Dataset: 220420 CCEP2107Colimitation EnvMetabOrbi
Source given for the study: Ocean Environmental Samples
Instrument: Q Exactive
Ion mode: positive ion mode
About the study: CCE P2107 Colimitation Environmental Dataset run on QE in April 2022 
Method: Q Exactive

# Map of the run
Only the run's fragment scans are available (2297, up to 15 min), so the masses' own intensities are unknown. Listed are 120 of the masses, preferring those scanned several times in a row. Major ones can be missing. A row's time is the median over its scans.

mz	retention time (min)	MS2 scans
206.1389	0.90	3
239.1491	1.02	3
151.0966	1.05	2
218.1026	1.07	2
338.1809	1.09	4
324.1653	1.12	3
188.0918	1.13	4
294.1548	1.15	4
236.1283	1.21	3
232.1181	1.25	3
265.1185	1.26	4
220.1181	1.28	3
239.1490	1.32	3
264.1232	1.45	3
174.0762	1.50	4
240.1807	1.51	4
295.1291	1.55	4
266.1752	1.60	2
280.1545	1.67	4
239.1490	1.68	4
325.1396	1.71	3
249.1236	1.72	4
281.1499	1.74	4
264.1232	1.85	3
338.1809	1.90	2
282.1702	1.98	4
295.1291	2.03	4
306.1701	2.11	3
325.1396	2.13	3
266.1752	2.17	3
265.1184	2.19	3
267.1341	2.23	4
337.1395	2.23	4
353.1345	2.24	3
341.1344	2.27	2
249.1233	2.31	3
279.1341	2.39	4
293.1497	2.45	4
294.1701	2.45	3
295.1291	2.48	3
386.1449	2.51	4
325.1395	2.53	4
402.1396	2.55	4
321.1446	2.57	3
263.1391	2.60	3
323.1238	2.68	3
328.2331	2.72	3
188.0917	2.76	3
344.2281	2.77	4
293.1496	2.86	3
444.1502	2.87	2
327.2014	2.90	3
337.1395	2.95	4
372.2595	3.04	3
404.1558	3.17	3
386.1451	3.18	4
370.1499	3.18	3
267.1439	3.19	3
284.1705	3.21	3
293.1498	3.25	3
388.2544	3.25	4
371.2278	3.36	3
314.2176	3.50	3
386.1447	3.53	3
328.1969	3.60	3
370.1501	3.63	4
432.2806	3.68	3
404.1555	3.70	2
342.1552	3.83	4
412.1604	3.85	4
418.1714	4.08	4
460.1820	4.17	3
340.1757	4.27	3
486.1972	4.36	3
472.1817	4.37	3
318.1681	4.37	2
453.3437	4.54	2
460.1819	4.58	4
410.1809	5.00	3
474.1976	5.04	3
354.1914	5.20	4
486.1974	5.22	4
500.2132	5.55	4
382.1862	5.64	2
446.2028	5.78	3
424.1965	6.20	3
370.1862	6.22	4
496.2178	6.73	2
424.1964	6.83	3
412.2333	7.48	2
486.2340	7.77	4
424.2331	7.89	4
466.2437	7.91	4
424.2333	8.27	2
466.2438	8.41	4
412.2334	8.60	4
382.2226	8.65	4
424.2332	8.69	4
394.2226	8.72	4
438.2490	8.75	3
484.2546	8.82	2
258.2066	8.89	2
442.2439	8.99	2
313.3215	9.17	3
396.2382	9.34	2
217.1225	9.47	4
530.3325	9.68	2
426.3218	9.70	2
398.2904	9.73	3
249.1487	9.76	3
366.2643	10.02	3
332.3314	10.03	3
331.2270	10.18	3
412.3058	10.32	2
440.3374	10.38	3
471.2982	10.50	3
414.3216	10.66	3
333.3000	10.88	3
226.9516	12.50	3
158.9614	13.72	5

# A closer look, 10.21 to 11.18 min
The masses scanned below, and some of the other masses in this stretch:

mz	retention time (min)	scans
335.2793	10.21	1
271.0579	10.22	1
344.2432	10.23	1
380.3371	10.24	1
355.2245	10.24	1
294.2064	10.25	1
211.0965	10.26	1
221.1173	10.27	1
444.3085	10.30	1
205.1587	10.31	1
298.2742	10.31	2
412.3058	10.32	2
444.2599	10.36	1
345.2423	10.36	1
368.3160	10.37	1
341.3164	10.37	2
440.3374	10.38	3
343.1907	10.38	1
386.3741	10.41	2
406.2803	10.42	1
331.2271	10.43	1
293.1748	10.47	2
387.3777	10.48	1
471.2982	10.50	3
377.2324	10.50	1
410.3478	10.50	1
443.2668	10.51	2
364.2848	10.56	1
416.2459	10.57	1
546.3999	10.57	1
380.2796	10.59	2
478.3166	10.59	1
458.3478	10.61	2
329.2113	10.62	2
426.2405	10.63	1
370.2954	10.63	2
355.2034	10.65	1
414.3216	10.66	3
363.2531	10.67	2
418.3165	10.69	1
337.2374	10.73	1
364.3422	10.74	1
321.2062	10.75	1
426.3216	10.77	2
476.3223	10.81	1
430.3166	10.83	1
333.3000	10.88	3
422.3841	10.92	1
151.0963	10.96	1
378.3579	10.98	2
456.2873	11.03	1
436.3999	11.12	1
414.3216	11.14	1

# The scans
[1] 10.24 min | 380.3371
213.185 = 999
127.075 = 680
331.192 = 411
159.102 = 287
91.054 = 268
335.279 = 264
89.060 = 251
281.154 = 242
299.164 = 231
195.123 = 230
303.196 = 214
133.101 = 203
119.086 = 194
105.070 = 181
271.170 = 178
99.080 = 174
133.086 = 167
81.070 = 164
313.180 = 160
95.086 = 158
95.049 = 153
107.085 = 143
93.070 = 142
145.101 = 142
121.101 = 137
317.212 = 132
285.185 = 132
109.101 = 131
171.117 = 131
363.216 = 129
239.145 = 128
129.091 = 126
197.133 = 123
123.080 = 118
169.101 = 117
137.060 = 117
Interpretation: Best ion formula, uncertain: C20H46NO5+. This scan alone may not settle the call. Confidence 0.89.
Peak formulas, by exact mass: 335.279: C18H39O5+ (C2H7N lost); 195.123: C8H19O5+; 159.102: C8H15O3+; 145.101: C11H13+; 133.101: C10H13+; 129.091: C7H13O2+; 127.075: C7H11O2+; 123.080: C8H11O+; 121.101: C9H13+; 119.086: C9H11+; 109.101: C8H13+; 107.085: C8H11+; 105.070: C8H9+; 99.080: C6H11O+; 95.086: C7H11+; 95.049: C6H7O+; 93.070: C7H9+; 91.054: C7H7+; 81.070: C6H9+

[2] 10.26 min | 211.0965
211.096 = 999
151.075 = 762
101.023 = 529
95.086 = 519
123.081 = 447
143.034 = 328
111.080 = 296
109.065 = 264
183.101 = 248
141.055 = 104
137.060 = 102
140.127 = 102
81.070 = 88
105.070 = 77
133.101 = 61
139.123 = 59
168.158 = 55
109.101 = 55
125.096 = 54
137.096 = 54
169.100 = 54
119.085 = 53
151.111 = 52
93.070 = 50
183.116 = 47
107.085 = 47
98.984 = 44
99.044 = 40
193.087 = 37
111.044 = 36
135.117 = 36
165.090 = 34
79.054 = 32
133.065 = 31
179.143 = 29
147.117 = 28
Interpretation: The ion is C11H15O4+. Confidence 1.00.
Peak formulas, by exact mass: 211.096: precursor; 193.087: C11H13O3+ (H2O lost); 183.101: C10H15O3+ (CO lost); 165.090: C10H13O2+ (CH2O2 lost); 151.075: C9H11O2+ (C2H4O2 lost); 143.034: C6H7O4+ (C5H8 lost); 141.055: C7H9O3+ (C4H6O lost); 137.096: C9H13O+ (C2H2O3 lost); 137.060: C8H9O2+ (C3H6O2 lost); 133.101: C10H13+ (CH2O4 lost); 133.065: C9H9O+ (C2H6O3 lost); 125.096: C8H13O+ (C3H2O3 lost); 123.081: C8H11O+ (C3H4O3 lost); 119.085: C9H11+ (C2H4O4 lost); 111.080: C7H11O+; 111.044: C6H7O2+; 109.101: C8H13+; 109.065: C7H9O+; 107.085: C8H11+; 105.070: C8H9+; 101.023: C4H5O3+; 99.044: C5H7O2+; 95.086: C7H11+; 93.070: C7H9+; 81.070: C6H9+; 79.054: C6H7+

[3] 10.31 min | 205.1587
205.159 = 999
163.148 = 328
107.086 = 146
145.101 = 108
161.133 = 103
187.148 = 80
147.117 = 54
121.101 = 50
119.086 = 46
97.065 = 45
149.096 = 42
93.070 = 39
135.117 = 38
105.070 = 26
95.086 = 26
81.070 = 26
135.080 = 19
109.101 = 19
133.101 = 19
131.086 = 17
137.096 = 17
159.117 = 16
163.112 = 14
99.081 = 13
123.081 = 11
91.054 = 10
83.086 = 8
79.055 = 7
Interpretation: Level 3: related to the [M+H-2H2O]+ ion of 5-hydroxyculmorin, CC1(C)C(O)CCC2(C)C3C(O)CC2(C)C(O)C31, with -CH2 (-14.0157 Da). 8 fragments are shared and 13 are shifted. That gives C14H21O+. Treat the relationship as a lead only.
Peak formulas, by exact mass: 205.159: precursor; 187.148: C14H19+ (H2O lost); 163.148: C12H19+ (C2H2O lost); 163.112: C11H15O+ (C3H6 lost); 161.133: C12H17+ (C2H4O lost); 159.117: C12H15+ (C2H6O lost); 149.096: C10H13O+ (C4H8 lost); 147.117: C11H15+ (C3H6O lost); 145.101: C11H13+ (C3H8O lost); 135.117: C10H15+ (C4H6O lost); 135.080: C9H11O+ (C5H10 lost); 133.101: C10H13+ (C4H8O lost); 131.086: C10H11+ (C4H10O lost); 121.101: C9H13+ (C5H8O lost); 119.086: C9H11+ (C5H10O lost); 109.101: C8H13+ (C6H8O lost); 107.086: C8H11+ (C6H10O lost); 105.070: C8H9+; 97.065: C6H9O+; 95.086: C7H11+; 93.070: C7H9+; 91.054: C7H7+; 83.086: C6H11+; 81.070: C6H9+; 79.055: C6H7+

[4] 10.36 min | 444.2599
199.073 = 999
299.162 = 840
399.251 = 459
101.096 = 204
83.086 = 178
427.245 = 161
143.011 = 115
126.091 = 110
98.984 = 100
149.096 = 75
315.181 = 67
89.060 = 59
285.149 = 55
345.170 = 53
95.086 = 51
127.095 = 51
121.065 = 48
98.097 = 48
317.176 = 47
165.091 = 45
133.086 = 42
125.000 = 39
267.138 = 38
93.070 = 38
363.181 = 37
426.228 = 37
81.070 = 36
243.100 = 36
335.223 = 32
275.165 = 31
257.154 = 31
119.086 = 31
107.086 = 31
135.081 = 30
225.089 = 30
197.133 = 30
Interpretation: Best ion formula, uncertain: C22H38NO8+. Much of the strong signal is not assigned to this ion.

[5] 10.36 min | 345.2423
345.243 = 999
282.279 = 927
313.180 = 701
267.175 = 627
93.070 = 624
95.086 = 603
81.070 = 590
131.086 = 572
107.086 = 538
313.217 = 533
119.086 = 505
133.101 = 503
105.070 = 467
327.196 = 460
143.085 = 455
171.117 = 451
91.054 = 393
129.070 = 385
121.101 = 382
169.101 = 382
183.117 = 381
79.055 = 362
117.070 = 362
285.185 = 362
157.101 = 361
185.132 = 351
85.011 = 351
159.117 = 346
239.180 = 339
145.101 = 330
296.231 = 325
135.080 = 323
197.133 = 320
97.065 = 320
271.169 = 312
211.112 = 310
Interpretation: The ion is C22H33O3+. Confidence 0.98.
Peak formulas, by exact mass: 345.243: precursor; 313.217: C21H29O2+ (CH4O lost); 285.185: C19H25O2+ (C3H8O lost); 271.169: C18H23O2+ (C4H10O lost); 267.175: C19H23O+; 239.180: C18H23+; 197.133: C15H17+; 185.132: C14H17+; 183.117: C14H15+; 171.117: C13H15+; 169.101: C13H13+; 159.117: C12H15+; 157.101: C12H13+; 145.101: C11H13+; 143.085: C11H11+; 135.080: C9H11O+; 133.101: C10H13+; 131.086: C10H11+; 129.070: C10H9+; 121.101: C9H13+; 119.086: C9H11+; 117.070: C9H9+; 107.086: C8H11+; 105.070: C8H9+; 97.065: C6H9O+; 95.086: C7H11+; 93.070: C7H9+; 91.054: C7H7+; 81.070: C6H9+; 79.055: C6H7+

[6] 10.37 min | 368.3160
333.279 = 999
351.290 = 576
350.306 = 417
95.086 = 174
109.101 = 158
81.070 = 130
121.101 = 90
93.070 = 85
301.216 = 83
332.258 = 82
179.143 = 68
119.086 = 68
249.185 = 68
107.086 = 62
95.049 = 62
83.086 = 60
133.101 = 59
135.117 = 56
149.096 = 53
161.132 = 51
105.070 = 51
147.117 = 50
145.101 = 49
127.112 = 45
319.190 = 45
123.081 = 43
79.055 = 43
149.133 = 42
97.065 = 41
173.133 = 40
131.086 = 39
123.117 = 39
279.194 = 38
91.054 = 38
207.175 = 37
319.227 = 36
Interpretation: The ion is C22H42NO3+. Confidence 1.00.
Peak formulas, by exact mass: 351.290: C22H39O3+ (NH3 lost); 350.306: C22H40NO2+ (H2O lost); 333.279: C22H37O2+ (H2O + NH3 lost); 179.143: C12H19O+; 161.132: C12H17+; 149.133: C11H17+; 149.096: C10H13O+; 147.117: C11H15+; 145.101: C11H13+; 135.117: C10H15+; 133.101: C10H13+; 127.112: C8H15O+; 123.081: C8H11O+; 121.101: C9H13+; 119.086: C9H11+; 109.101: C8H13+; 107.086: C8H11+; 105.070: C8H9+; 97.065: C6H9O+; 95.086: C7H11+; 95.049: C6H7O+; 93.070: C7H9+; 83.086: C6H11+; 81.070: C6H9+; 79.055: C6H7+

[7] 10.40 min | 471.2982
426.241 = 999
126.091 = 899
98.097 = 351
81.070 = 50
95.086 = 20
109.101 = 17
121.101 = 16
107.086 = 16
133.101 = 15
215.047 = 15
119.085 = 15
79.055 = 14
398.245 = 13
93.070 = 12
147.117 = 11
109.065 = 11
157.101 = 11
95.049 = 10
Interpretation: Losses from the precursor: C2H7N to 426.241. By mass alone: 126.091 C7H12NO+, 98.097 C6H12N+. Formula candidates: C24H44N2O5P+, score 0.13. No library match.

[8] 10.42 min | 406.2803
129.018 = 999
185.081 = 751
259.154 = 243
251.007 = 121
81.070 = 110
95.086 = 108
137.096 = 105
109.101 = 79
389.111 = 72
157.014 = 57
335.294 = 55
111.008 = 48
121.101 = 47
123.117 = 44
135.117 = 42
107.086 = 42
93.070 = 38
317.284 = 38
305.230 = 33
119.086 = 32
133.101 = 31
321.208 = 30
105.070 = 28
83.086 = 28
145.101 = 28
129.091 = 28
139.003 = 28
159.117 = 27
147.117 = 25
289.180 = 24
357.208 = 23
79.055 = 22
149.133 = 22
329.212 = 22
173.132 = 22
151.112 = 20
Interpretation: Likely formula C20H36O7 ([M+NH4]+, ion C20H40NO7+). Confidence 0.94. Likely class: Carboxylic acids and derivatives.
Peak formulas, by exact mass: 259.154: C13H23O5+; 185.081: C9H13O4+; 157.014: C6H5O5+; 137.096: C9H13O+; 135.117: C10H15+; 129.018: C5H5O4+; 123.117: C9H15+; 121.101: C9H13+; 111.008: C5H3O3+; 109.101: C8H13+; 107.086: C8H11+; 95.086: C7H11+; 81.070: C6H9+
Structure candidates for C20H36O7 [M+NH4]+, most likely first: CCCCCCOC(=O)C(O)(CC(=O)OCCCC)CC(=O)OCCCC: 0.28; CCCCCCOC(=O)CC(O)(CC(=O)OCCCC)C(=O)OCCCC (in silico): 0.15; tributyl 2-ethoxypropane-1,2,3-tricarboxylate, CCCCOC(=O)CC(CC(=O)OCCCC)(OCC)C(=O)OCCCC: 0.04; none of these: 0.53

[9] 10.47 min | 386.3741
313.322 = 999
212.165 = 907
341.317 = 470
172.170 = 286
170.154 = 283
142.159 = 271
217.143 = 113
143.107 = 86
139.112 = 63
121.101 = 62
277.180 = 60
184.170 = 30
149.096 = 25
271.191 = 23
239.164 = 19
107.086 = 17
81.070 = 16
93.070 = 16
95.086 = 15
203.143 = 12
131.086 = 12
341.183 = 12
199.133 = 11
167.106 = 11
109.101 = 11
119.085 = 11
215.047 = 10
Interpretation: Best ion formula, uncertain: C22H48N3O2+. Confidence 0.85.
Peak formulas, by exact mass: 341.317: C20H41N2O2+ (C2H7N lost); 313.322: C19H41N2O+ (C3H7NO lost); 212.165: C12H22NO2+; 172.170: C10H22NO+; 170.154: C10H20NO+; 143.107: C8H15O2+; 142.159: C9H20N+; 139.112: C9H15O+; 121.101: C9H13+

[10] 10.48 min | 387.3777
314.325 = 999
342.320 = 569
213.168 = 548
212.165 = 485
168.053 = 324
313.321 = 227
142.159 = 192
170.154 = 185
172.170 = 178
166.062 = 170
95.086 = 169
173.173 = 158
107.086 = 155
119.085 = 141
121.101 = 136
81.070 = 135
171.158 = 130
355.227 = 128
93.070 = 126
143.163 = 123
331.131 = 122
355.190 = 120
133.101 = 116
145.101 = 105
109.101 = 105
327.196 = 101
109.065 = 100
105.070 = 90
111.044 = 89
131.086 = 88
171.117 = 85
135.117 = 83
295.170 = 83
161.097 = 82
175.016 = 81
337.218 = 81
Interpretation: Best ion formula, uncertain: C22H48N3O2+. The selected precursor is its M+1 isotope peak.

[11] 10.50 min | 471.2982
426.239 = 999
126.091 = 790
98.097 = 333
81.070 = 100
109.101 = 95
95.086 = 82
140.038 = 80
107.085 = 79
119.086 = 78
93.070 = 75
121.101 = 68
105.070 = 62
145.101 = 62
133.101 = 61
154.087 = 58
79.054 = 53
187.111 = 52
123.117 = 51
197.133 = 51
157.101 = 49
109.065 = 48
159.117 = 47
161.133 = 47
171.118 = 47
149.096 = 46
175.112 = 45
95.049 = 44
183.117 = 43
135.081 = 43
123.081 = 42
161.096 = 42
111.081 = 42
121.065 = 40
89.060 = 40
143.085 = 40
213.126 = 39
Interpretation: By mass alone: 154.087 C8H12NO2+, 145.101 C11H13+, 133.101 C10H13+, 126.091 C7H12NO+, 123.117 C9H15+, 121.101 C9H13+, 119.086 C9H11+, 109.101 C8H13+, 107.085 C8H11+, 105.070 C8H9+, 98.097 C6H12N+, 95.086 C7H11+, 93.070 C7H9+, 81.070 C6H9+, 79.054 C6H7+. No formula scored well. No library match.

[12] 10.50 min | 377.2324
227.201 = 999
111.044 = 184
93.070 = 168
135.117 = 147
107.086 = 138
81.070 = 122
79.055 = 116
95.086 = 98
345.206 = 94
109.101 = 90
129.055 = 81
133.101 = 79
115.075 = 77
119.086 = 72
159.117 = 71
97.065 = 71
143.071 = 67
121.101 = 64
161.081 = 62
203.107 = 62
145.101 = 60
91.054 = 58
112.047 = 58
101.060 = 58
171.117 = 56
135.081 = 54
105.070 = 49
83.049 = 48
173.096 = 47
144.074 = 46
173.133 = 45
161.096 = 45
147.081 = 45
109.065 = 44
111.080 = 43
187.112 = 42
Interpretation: The ion is C22H33O5+. Confidence 0.99.
Peak formulas, by exact mass: 345.206: C21H29O4+ (CH4O lost); 227.201: C14H27O2+; 203.107: C13H15O2+; 187.112: C13H15O+; 173.133: C13H17+; 173.096: C12H13O+; 171.117: C13H15+; 161.096: C11H13O+; 161.081: C7H13O4+; 159.117: C12H15+; 147.081: C10H11O+; 145.101: C11H13+; 143.071: C7H11O3+; 135.117: C10H15+; 135.081: C9H11O+; 133.101: C10H13+; 129.055: C6H9O3+; 121.101: C9H13+; 119.086: C9H11+; 115.075: C6H11O2+; 111.080: C7H11O+; 111.044: C6H7O2+; 109.101: C8H13+; 109.065: C7H9O+; 107.086: C8H11+; 105.070: C8H9+; 101.060: C5H9O2+; 97.065: C6H9O+; 95.086: C7H11+; 93.070: C7H9+; 91.054: C7H7+; 83.049: C5H7O+; 81.070: C6H9+; 79.055: C6H7+

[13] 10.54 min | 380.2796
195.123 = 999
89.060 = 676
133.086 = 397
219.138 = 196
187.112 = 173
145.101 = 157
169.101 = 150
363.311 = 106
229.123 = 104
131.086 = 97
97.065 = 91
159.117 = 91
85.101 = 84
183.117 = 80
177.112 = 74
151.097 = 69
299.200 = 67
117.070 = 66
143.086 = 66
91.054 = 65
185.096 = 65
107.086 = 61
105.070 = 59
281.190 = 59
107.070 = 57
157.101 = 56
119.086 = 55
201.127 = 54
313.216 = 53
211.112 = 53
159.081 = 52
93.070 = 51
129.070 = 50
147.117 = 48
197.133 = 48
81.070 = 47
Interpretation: Likely formula C22H34O4 ([M+NH4]+, ion C22H38NO4+). Confidence 0.90.
Peak formulas, by exact mass: 313.216: C21H29O2+; 299.200: C20H27O2+; 281.190: C20H25O+; 219.138: C14H19O2+; 201.127: C14H17O+; 197.133: C15H17+; 187.112: C13H15O+; 185.096: C13H13O+; 183.117: C14H15+; 169.101: C13H13+; 159.117: C12H15+; 159.081: C11H11O+; 157.101: C12H13+; 151.097: C6H15O4+; 147.117: C11H15+; 145.101: C11H13+; 143.086: C11H11+; 131.086: C10H11+; 129.070: C10H9+; 119.086: C9H11+; 117.070: C9H9+; 107.086: C8H11+; 107.070: C4H11O3+; 105.070: C8H9+; 97.065: C6H9O+; 93.070: C7H9+; 91.054: C7H7+; 85.101: C6H13+; 81.070: C6H9+

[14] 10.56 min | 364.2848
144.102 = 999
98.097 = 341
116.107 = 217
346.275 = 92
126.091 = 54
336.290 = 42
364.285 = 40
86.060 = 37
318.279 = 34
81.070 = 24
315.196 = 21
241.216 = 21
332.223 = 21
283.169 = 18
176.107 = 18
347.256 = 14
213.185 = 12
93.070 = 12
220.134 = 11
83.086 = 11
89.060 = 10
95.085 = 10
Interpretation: The ion is C22H38NO3+. Confidence 0.99.
Peak formulas, by exact mass: 364.285: precursor; 346.275: C22H36NO2+ (H2O lost); 336.290: C21H38NO2+ (CO lost); 144.102: C7H14NO2+; 126.091: C7H12NO+; 116.107: C6H14NO+; 98.097: C6H12N+

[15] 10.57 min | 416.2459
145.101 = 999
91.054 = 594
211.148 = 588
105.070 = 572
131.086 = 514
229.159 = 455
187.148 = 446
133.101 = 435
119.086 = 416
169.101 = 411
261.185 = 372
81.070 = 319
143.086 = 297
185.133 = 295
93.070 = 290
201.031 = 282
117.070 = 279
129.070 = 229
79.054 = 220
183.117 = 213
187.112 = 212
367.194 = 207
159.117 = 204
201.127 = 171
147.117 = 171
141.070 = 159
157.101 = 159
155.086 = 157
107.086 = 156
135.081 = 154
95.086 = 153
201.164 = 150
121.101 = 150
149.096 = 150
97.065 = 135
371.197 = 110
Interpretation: Likely formula C21H34O5S ([M+NH4]+, ion C21H38NO5S+). Confidence 0.75.
Peak formulas, by exact mass: 367.194: C20H31O4S+; 261.185: C17H25O2+; 211.148: C16H19+; 201.164: C15H21+; 201.127: C14H17O+; 187.148: C14H19+; 187.112: C13H15O+; 185.133: C14H17+; 183.117: C14H15+; 169.101: C13H13+; 159.117: C12H15+; 157.101: C12H13+; 155.086: C12H11+; 149.096: C10H13O+; 147.117: C11H15+; 145.101: C11H13+; 143.086: C11H11+; 141.070: C11H9+; 135.081: C9H11O+; 133.101: C10H13+; 131.086: C10H11+; 129.070: C10H9+; 121.101: C9H13+; 119.086: C9H11+; 117.070: C9H9+; 107.086: C8H11+; 105.070: C8H9+; 97.065: C6H9O+; 95.086: C7H11+; 93.070: C7H9+; 91.054: C7H7+; 81.070: C6H9+; 79.054: C6H7+

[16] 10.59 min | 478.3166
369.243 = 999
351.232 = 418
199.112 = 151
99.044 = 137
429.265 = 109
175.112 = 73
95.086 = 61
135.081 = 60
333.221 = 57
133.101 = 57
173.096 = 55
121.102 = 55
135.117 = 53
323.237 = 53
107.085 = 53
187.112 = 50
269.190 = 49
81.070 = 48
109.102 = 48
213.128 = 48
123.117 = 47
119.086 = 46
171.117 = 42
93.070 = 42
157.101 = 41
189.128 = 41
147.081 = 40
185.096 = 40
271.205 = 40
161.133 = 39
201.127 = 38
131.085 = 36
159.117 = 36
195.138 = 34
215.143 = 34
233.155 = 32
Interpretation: Likely formula C27H40O6 ([M+NH4]+, ion C27H44NO6+). Confidence 0.86.
Peak formulas, by exact mass: 369.243: C24H33O3+; 351.232: C24H31O2+; 333.221: C24H29O+; 269.190: C19H25O+; 213.128: C15H17O+; 199.112: C14H15O+; 189.128: C13H17O+; 187.112: C13H15O+; 175.112: C12H15O+; 173.096: C12H13O+; 171.117: C13H15+; 157.101: C12H13+; 147.081: C10H11O+; 135.117: C10H15+; 135.081: C9H11O+; 133.101: C10H13+; 123.117: C9H15+; 121.102: C9H13+; 119.086: C9H11+; 109.102: C8H13+; 107.085: C8H11+; 99.044: C5H7O2+; 95.086: C7H11+; 93.070: C7H9+; 81.070: C6H9+

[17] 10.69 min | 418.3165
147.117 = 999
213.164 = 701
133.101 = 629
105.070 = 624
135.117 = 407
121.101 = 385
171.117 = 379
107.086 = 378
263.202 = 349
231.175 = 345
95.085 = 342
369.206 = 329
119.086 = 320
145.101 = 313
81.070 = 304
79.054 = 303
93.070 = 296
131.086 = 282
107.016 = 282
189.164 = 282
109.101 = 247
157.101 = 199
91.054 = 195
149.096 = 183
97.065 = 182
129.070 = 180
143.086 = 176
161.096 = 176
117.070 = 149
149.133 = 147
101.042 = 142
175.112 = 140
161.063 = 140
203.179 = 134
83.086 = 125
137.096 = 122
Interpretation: Best ion formula, uncertain: C22H44NO6+. This ion alone may not settle the call. Confidence 0.85.
Peak formulas, by exact mass: 213.164: C16H21+; 203.179: C15H23+; 189.164: C14H21+; 175.112: C12H15O+; 171.117: C13H15+; 161.096: C11H13O+; 157.101: C12H13+; 149.133: C11H17+; 149.096: C10H13O+; 147.117: C11H15+; 145.101: C11H13+; 143.086: C11H11+; 137.096: C9H13O+; 135.117: C10H15+; 133.101: C10H13+; 131.086: C10H11+; 129.070: C10H9+; 121.101: C9H13+; 119.086: C9H11+; 117.070: C9H9+; 109.101: C8H13+; 107.086: C8H11+; 105.070: C8H9+; 97.065: C6H9O+; 95.085: C7H11+; 93.070: C7H9+; 91.054: C7H7+; 83.086: C6H11+; 81.070: C6H9+; 79.054: C6H7+

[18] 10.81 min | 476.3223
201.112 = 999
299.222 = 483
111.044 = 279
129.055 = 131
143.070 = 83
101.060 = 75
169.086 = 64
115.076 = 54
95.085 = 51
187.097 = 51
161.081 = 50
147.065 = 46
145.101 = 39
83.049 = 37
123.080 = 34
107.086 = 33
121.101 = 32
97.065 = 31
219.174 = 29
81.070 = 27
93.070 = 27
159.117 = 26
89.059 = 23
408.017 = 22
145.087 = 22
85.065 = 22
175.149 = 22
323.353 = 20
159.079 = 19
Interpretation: Likely formula C24H42O8 ([M+NH4]+, ion C24H46NO8+). Confidence 0.99.
Peak formulas, by exact mass: 299.222: C17H31O4+; 201.112: C10H17O4+; 187.097: C9H15O4+; 169.086: C9H13O3+; 161.081: C7H13O4+; 147.065: C6H11O4+; 143.070: C7H11O3+; 129.055: C6H9O3+; 115.076: C6H11O2+; 111.044: C6H7O2+; 101.060: C5H9O2+; 95.085: C7H11+

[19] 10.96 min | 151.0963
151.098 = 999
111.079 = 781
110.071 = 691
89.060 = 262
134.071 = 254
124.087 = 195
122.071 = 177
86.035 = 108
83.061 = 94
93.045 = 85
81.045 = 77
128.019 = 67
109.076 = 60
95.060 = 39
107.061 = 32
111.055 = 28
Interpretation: The ion is C7H11N4+. Possibly formed in the source. Confidence 0.91.
Peak formulas, by exact mass: 151.098: precursor; 134.071: C7H8N3+ (NH3 lost); 124.087: C6H10N3+ (HCN lost); 122.071: C6H8N3+ (CH3N lost); 110.071: C5H8N3+ (C2H3N lost); 109.076: C6H9N2+ (CH2N2 lost); 107.061: C6H7N2+ (CH4N2 lost); 95.060: C5H7N2+ (C2H4N2 lost); 93.045: C5H5N2+ (C2H6N2 lost); 83.061: C4H7N2+ (C3H4N2 lost); 81.045: C4H5N2+ (C3H6N2 lost)

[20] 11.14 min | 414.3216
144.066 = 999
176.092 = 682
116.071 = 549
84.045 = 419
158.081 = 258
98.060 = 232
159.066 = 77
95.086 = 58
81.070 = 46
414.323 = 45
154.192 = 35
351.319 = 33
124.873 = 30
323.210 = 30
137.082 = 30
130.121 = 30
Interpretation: Likely formula C23H43NO5 ([M+H]+, ion C23H44NO5+). Confidence 0.99. Likely class: Carboxylic acids and derivatives.
Peak formulas, by exact mass: 414.323: precursor; 176.092: C7H14NO4+; 159.066: C7H11O4+; 158.081: C7H12NO3+; 144.066: C6H10NO3+; 116.071: C5H10NO2+; 98.060: C5H8NO+; 95.086: C7H11+; 84.045: C4H6NO+; 81.070: C6H9+

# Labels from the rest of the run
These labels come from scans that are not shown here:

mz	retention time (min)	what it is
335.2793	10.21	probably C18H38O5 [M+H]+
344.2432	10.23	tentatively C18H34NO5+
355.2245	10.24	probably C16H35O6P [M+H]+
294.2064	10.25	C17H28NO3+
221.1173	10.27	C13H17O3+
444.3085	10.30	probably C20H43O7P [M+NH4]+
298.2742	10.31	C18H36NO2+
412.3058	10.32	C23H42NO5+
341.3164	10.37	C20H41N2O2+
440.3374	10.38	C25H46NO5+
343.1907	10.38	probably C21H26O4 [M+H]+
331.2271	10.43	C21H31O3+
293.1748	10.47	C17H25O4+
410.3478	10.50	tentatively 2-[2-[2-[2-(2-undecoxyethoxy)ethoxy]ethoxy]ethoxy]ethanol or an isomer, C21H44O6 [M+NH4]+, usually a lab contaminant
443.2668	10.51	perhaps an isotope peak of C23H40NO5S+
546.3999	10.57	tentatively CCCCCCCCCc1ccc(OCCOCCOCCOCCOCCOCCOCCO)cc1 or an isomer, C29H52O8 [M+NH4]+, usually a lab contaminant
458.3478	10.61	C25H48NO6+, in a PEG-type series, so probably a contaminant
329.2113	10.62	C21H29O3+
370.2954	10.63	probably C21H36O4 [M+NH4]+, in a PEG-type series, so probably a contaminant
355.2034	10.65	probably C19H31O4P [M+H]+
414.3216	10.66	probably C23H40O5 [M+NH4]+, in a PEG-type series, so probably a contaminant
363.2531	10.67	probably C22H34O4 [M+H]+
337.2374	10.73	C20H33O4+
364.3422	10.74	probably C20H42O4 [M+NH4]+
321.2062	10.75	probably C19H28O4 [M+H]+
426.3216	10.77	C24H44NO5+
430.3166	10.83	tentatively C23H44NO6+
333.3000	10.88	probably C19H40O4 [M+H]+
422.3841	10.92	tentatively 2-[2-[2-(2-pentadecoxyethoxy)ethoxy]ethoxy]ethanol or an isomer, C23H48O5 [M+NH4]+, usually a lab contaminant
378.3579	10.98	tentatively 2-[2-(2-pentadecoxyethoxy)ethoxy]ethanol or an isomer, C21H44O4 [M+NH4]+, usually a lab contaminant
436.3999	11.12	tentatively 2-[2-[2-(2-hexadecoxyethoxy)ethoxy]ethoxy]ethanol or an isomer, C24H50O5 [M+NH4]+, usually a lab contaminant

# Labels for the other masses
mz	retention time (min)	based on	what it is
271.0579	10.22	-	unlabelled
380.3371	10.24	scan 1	tentatively C20H46NO5+
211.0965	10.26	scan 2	C11H15O4+
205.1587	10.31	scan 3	C14H21O+
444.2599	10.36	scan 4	tentatively C22H38NO8+ (the spectrum may be mixed)
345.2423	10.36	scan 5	C22H33O3+
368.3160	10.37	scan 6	C22H42NO3+
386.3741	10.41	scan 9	tentatively C22H48N3O2+
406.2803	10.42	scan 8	probably C20H36O7 [M+NH4]+
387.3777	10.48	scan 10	perhaps an isotope peak of C22H48N3O2+
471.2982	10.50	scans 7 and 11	unlabelled
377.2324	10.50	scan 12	C22H33O5+
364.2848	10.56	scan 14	C22H38NO3+
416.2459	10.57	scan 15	probably C21H34O5S [M+NH4]+
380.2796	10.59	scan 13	probably C22H34O4 [M+NH4]+
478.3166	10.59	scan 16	probably C27H40O6 [M+NH4]+
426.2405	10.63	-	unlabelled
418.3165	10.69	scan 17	tentatively C22H44NO6+
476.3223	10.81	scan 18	probably C24H42O8 [M+NH4]+
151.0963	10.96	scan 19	C7H11N4+
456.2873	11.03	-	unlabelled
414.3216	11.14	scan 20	probably C23H43NO5 [M+H]+, in a PEG-type series, so probably a contaminant